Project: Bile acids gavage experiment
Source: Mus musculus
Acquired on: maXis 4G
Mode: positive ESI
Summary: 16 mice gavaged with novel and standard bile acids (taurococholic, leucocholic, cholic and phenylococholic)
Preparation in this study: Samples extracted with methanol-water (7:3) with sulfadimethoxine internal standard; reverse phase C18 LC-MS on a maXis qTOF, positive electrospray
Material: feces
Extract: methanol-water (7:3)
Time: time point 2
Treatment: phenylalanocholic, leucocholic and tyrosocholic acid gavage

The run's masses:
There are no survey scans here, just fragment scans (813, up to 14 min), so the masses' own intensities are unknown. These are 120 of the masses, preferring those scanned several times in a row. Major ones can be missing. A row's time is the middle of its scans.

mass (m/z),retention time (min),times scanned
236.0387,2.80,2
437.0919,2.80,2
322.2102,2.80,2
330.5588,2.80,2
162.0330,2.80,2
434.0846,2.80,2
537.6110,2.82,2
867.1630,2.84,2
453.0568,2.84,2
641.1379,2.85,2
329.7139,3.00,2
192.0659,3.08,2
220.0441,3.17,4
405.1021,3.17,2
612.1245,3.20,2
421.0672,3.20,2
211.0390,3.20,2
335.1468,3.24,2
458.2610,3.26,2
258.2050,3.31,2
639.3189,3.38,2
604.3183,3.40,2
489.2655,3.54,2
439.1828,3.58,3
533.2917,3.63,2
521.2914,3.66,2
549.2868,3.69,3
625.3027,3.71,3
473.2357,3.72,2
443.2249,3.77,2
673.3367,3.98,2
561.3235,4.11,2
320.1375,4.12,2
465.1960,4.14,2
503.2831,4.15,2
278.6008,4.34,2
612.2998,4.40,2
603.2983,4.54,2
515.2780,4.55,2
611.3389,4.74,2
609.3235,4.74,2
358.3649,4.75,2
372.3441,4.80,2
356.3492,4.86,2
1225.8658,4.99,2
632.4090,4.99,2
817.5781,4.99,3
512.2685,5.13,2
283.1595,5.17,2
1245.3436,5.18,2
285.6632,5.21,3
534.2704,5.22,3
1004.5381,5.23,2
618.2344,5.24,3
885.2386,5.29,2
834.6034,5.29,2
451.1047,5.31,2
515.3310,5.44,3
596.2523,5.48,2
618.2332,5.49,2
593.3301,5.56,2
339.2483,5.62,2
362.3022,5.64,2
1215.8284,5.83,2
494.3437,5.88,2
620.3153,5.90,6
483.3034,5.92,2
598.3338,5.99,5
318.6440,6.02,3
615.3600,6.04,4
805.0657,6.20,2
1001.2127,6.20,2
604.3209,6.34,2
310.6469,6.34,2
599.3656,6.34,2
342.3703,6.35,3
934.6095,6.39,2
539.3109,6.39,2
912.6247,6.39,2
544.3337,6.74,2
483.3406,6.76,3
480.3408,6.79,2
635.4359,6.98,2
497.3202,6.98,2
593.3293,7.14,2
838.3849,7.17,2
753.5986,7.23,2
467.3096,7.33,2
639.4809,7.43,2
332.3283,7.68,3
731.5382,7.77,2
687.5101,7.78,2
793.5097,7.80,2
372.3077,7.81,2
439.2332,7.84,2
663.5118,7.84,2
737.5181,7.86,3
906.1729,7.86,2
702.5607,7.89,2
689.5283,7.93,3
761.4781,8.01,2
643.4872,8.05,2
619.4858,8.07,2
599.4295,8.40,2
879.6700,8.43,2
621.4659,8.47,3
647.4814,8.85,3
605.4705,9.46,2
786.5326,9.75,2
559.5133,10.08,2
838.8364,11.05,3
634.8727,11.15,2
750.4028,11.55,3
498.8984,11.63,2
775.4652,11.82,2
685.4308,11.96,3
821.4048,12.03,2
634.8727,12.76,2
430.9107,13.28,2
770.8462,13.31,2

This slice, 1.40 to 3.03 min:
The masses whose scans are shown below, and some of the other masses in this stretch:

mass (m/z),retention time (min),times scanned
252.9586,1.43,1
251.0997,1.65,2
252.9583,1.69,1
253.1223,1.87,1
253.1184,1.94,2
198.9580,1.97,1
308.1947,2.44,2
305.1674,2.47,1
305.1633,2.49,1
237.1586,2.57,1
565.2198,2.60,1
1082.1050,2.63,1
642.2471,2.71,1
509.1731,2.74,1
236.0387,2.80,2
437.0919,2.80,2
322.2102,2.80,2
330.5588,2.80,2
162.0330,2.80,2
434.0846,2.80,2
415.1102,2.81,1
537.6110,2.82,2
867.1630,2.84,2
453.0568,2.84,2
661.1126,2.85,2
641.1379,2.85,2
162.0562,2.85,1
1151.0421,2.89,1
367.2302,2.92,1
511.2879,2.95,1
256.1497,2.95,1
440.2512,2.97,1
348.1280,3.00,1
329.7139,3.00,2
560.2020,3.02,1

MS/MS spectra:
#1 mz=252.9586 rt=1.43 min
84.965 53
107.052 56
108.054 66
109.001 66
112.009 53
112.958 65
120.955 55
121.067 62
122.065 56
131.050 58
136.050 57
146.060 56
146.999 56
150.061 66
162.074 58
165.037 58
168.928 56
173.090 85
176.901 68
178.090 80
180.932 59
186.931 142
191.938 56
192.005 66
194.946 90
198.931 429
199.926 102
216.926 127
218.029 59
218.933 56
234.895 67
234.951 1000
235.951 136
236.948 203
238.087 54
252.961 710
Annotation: Reads as inorganic or metal-containing ion. This scan alone may not settle the call.

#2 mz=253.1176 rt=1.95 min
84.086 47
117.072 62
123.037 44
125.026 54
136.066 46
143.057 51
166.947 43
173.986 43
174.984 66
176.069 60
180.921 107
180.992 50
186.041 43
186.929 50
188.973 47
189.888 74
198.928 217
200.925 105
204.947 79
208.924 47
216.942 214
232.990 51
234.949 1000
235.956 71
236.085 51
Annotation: Best ion formula, uncertain: C12H17N2O4+. This scan alone may not settle the call. Some main peaks are unassigned, so the spectrum may be mixed.

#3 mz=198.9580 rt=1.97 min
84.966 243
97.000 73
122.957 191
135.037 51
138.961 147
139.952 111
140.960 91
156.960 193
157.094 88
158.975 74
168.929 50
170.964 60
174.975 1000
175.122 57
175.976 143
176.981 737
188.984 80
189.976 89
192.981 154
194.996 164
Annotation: Reads as inorganic or metal-containing ion.

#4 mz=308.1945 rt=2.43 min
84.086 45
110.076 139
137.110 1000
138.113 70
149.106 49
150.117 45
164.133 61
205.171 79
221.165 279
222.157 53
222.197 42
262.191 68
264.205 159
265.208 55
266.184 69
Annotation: Best ion formula, uncertain: C16H26N3O3+. This scan alone may not settle the call. Some main peaks are unassigned, so the spectrum may be mixed.

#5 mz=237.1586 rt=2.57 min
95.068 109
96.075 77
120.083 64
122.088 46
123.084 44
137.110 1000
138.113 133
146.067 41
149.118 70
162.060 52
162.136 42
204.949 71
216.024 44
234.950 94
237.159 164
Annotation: Best ion formula, uncertain: C13H21N2O2+. Some main peaks are unassigned, so the spectrum may be mixed.

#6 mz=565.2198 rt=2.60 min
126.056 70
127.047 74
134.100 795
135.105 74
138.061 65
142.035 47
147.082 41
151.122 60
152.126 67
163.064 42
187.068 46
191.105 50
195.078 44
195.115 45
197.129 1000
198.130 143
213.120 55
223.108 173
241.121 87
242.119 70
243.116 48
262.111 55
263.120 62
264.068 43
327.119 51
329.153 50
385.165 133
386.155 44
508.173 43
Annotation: [M+H]+ of C28H29F5N4O3; a weak lead is CNC(Cc1ccccc1)C(=O)N1CCCC1C(=O)NC(Cc1c[nH]c2ccccc12)C(=O)C(F)(F)C(F)(F)F or something close to it. This scan alone may not settle the call.
Peak assignments:
- 127.047 C3H6F3N2+
- 152.126 C7H16F2N+
- 191.105 C10H14F3+
- 195.078 C9H11N2O3+
- 195.115 C7H16FN2O3+
- 223.108 C11H15N2O3+

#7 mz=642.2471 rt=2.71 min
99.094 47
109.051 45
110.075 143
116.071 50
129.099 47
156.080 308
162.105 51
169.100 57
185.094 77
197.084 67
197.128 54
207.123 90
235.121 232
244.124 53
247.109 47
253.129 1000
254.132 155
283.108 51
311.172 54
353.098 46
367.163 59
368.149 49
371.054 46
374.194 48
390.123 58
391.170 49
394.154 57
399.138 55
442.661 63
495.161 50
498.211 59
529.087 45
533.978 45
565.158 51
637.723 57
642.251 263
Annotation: Ion C29H36N7O10+, likely [M+H]+ of C29H35N7O10; structure open. Class: Polypeptides. This scan alone may not settle the call.
Peak assignments:
- 109.051 C4H5N4+
- 116.071 C5H10NO2+
- 156.080 C11H10N+
- 197.128 C10H17N2O2+
- 244.124 C5H18N5O6+
- 247.109 C13H15N2O3+
- 283.108 C16H15N2O3+
- 371.054 C17H11N2O8+
- 394.154 C20H20N5O4+
- 399.138 C17H23N2O9+
- 495.161 C23H23N6O7+
- 642.251 C29H36N7O10+ precursor
Candidates for C29H35N7O10 [M+H]+, with the chance of each:
- O=C(O)CC(NC(=O)C(Cc1ccc(O)cc1)NC(=O)C1CCC(=O)N1)C(=O)N1CCCC1C(=O)NC(Cc1cnc[nH]1)C(=O)O (in silico): 0.18
- something else: 0.82

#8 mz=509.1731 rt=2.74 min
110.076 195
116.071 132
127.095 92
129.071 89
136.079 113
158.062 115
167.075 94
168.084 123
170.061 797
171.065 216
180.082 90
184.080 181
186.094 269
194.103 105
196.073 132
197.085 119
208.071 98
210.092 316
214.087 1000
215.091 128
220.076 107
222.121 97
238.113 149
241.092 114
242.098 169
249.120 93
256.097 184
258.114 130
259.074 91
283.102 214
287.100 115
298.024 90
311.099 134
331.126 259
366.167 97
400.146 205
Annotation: Low-mass fragments fit 129.071 C10H9+, 116.071 C5H10NO2+.

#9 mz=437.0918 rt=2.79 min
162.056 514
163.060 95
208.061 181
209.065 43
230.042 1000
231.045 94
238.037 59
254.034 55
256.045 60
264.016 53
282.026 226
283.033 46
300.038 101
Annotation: Best ion formula, uncertain: C20H18N2NaO8+.
Peak assignments:
- 162.056 C9H8NO2+
- 208.061 C10H10NO4+
- 230.042 C10H9NNaO4+
- 256.045 C10H10NO7+
- 264.016 C11H6NO7+
- 282.026 C11H8NO8+
- 283.033 C12H8N2NaO5+

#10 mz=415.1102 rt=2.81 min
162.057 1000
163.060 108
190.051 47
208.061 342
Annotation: Composition C20H19N2O8+; not identified further. This ion alone may not settle the call. Some main peaks are unassigned, so the spectrum may be mixed.

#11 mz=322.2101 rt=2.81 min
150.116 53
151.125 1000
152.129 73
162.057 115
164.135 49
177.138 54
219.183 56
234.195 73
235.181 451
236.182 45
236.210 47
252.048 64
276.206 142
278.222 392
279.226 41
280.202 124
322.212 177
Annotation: Precursor loses C2H2O to 280.202, CO2 to 278.222, CH2O2 to 276.206.

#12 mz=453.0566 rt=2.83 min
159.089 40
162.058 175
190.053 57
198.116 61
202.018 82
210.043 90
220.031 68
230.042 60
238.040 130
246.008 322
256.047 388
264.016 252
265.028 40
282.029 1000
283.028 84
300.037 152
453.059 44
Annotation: Tentative formulas, best first: C18H17N2O10S+ 0.31.

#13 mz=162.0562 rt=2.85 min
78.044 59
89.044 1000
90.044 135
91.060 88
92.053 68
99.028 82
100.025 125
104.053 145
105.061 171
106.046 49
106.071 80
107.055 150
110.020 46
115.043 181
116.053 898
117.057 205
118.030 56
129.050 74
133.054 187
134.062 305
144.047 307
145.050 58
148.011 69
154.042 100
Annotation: Best ion formula, uncertain: C6H12NO2S+. The call may need more than this one scan.

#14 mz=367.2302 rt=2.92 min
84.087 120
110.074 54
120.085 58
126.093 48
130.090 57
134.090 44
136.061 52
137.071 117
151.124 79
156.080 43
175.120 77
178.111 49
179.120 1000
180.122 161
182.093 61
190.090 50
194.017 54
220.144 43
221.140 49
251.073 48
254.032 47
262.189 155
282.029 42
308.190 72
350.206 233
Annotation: Ion C18H31N4O4+, likely [M+H]+ of C18H30N4O4; structure open. This scan alone may not settle the call.
Peak assignments:
- 126.093 C7H12NO+
- 136.061 C4H10NO4+
- 137.071 C7H9N2O+
- 151.124 C9H15N2+
- 175.120 C6H15N4O2+
- 179.120 C10H15N2O+
- 182.093 C8H12N3O2+
- 220.144 C12H18N3O+
- 350.206 C18H28N3O4+ (loss of NH3)

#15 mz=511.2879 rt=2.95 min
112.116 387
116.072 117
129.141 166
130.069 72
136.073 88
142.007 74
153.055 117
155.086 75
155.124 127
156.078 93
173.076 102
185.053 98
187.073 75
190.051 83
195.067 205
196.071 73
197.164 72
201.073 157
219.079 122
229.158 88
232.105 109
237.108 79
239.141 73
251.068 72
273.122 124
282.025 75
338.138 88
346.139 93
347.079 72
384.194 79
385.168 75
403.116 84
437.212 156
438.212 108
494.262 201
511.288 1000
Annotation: Low-mass fragments fit 155.086 C12H11+, 116.072 C5H10NO2+.

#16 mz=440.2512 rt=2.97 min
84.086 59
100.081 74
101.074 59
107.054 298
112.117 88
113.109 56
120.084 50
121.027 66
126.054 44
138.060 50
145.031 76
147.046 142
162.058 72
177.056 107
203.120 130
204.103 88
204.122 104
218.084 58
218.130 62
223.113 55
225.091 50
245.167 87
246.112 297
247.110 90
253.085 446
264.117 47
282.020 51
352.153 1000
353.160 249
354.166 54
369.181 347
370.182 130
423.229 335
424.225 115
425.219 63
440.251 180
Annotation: Precursor loses NH3 to 423.229. Low-mass fragments fit 113.109 C6H13N2+.

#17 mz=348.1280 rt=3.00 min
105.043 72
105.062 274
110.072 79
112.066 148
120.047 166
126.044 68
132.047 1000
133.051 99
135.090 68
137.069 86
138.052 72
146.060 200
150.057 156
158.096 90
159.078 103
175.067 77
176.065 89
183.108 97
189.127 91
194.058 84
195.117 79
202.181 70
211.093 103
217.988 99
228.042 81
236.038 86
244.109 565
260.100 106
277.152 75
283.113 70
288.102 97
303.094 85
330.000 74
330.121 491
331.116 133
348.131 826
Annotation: Best ion formula, uncertain: C15H18N5O5+. This ion alone may not settle the call.

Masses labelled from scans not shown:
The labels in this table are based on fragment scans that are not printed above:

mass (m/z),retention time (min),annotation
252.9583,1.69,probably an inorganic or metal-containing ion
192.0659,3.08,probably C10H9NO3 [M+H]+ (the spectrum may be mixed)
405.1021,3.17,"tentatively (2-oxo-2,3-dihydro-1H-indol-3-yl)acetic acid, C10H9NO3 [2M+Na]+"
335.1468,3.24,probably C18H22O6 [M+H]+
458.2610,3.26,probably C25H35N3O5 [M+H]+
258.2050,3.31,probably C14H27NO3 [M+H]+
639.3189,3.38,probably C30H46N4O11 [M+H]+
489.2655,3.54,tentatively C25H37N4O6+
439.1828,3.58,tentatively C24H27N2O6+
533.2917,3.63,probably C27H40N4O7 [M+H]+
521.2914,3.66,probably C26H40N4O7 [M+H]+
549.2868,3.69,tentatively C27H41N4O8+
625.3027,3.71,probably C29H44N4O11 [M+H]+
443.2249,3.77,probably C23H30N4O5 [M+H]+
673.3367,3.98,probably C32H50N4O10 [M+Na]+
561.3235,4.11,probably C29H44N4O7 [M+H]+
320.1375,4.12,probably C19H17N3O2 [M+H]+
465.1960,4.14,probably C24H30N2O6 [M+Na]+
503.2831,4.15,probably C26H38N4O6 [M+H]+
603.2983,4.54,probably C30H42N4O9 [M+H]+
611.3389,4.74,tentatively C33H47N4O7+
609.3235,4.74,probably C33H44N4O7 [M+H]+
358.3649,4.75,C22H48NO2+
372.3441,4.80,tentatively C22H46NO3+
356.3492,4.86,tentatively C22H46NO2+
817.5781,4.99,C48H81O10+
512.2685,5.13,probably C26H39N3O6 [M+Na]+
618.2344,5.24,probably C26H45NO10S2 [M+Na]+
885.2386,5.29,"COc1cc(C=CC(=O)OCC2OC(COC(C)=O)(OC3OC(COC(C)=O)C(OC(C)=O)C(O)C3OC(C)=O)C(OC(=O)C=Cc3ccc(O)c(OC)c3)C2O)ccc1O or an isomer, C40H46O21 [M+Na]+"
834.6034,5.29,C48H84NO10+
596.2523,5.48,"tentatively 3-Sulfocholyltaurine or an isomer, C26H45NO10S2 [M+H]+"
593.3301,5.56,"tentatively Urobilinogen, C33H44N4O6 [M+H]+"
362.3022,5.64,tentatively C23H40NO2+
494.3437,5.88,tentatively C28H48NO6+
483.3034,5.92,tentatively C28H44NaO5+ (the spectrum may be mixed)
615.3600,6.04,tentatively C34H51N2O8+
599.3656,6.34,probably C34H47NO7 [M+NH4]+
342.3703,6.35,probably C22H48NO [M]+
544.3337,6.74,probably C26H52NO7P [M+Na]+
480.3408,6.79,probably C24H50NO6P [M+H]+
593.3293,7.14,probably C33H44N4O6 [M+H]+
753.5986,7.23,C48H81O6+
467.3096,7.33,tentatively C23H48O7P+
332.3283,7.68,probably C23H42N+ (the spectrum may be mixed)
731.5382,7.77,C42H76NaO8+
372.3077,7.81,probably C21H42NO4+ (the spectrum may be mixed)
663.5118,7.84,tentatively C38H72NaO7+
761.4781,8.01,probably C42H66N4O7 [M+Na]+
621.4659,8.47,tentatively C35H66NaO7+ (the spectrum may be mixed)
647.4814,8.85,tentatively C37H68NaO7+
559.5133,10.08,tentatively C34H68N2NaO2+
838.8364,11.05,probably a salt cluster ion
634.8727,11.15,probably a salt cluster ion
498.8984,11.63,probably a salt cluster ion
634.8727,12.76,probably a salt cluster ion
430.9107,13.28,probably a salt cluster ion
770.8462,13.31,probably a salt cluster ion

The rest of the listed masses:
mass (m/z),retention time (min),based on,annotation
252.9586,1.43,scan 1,probably an inorganic or metal-containing ion
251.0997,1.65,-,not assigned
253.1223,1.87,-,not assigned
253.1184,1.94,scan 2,tentatively C12H17N2O4+ (the spectrum may be mixed)
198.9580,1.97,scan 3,probably an inorganic or metal-containing ion
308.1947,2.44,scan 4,tentatively C16H26N3O3+ (the spectrum may be mixed)
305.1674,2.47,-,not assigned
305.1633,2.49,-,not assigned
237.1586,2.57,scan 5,tentatively C13H21N2O2+ (the spectrum may be mixed)
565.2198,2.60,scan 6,"tentatively CNC(Cc1ccccc1)C(=O)N1CCCC1C(=O)NC(Cc1c[nH]c2ccccc12)C(=O)C(F)(F)C(F)(F)F or an isomer, C28H29F5N4O3 [M+H]+"
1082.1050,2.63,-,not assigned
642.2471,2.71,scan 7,probably C29H35N7O10 [M+H]+
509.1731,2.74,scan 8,not assigned
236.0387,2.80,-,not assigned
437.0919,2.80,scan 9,tentatively C20H18N2NaO8+
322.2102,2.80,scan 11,not assigned
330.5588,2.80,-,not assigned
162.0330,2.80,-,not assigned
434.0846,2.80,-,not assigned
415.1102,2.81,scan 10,probably C20H19N2O8+ (the spectrum may be mixed)
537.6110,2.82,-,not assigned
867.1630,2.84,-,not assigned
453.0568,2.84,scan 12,not assigned
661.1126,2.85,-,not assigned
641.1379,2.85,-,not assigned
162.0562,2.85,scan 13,tentatively C6H12NO2S+
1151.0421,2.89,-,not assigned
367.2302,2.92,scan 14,probably C18H30N4O4 [M+H]+
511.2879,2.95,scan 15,not assigned
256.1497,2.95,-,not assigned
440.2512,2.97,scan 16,not assigned
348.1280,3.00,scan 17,tentatively C15H18N5O5+
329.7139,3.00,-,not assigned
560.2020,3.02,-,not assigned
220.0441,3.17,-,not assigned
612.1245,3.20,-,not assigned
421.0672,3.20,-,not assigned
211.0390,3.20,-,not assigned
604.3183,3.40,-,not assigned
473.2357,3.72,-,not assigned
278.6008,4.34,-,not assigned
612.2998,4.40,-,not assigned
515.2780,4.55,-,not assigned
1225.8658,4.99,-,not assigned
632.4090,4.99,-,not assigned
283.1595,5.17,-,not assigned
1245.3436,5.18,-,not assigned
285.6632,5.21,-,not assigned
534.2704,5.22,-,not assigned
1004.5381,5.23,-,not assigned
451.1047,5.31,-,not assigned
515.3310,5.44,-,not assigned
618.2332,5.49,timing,probably [M+Na]+ of the molecule that gives 596.2523 (tentatively 3-Sulfocholyltaurine or an isomer)
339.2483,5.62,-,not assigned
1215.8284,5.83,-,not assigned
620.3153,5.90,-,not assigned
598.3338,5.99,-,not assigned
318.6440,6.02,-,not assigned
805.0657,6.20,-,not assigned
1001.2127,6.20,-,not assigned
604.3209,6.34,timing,probably [M+Na]+ of the molecule that gives 599.3656 (C34H47NO7)
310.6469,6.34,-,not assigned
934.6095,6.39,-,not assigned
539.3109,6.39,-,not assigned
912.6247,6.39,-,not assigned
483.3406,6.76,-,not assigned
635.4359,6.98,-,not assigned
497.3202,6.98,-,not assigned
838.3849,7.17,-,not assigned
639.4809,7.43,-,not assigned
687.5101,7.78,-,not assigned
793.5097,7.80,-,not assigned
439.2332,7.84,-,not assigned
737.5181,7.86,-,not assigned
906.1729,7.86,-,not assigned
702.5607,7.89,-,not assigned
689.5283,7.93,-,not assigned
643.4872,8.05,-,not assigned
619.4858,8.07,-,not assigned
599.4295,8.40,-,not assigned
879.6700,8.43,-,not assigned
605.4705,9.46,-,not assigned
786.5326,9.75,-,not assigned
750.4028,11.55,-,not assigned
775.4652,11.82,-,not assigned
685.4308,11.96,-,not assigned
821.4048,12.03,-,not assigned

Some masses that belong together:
- At 5.48 min, 2 masses probably come from one molecule, tentatively 3-Sulfocholyltaurine or an isomer (C26H45NO10S2): 596.2523 [M+H]+ and 618.2332 [M+Na]+.
- At 6.34 min, 2 masses probably come from one molecule, C34H47NO7: 599.3656 [M+NH4]+ and 604.3209 [M+Na]+.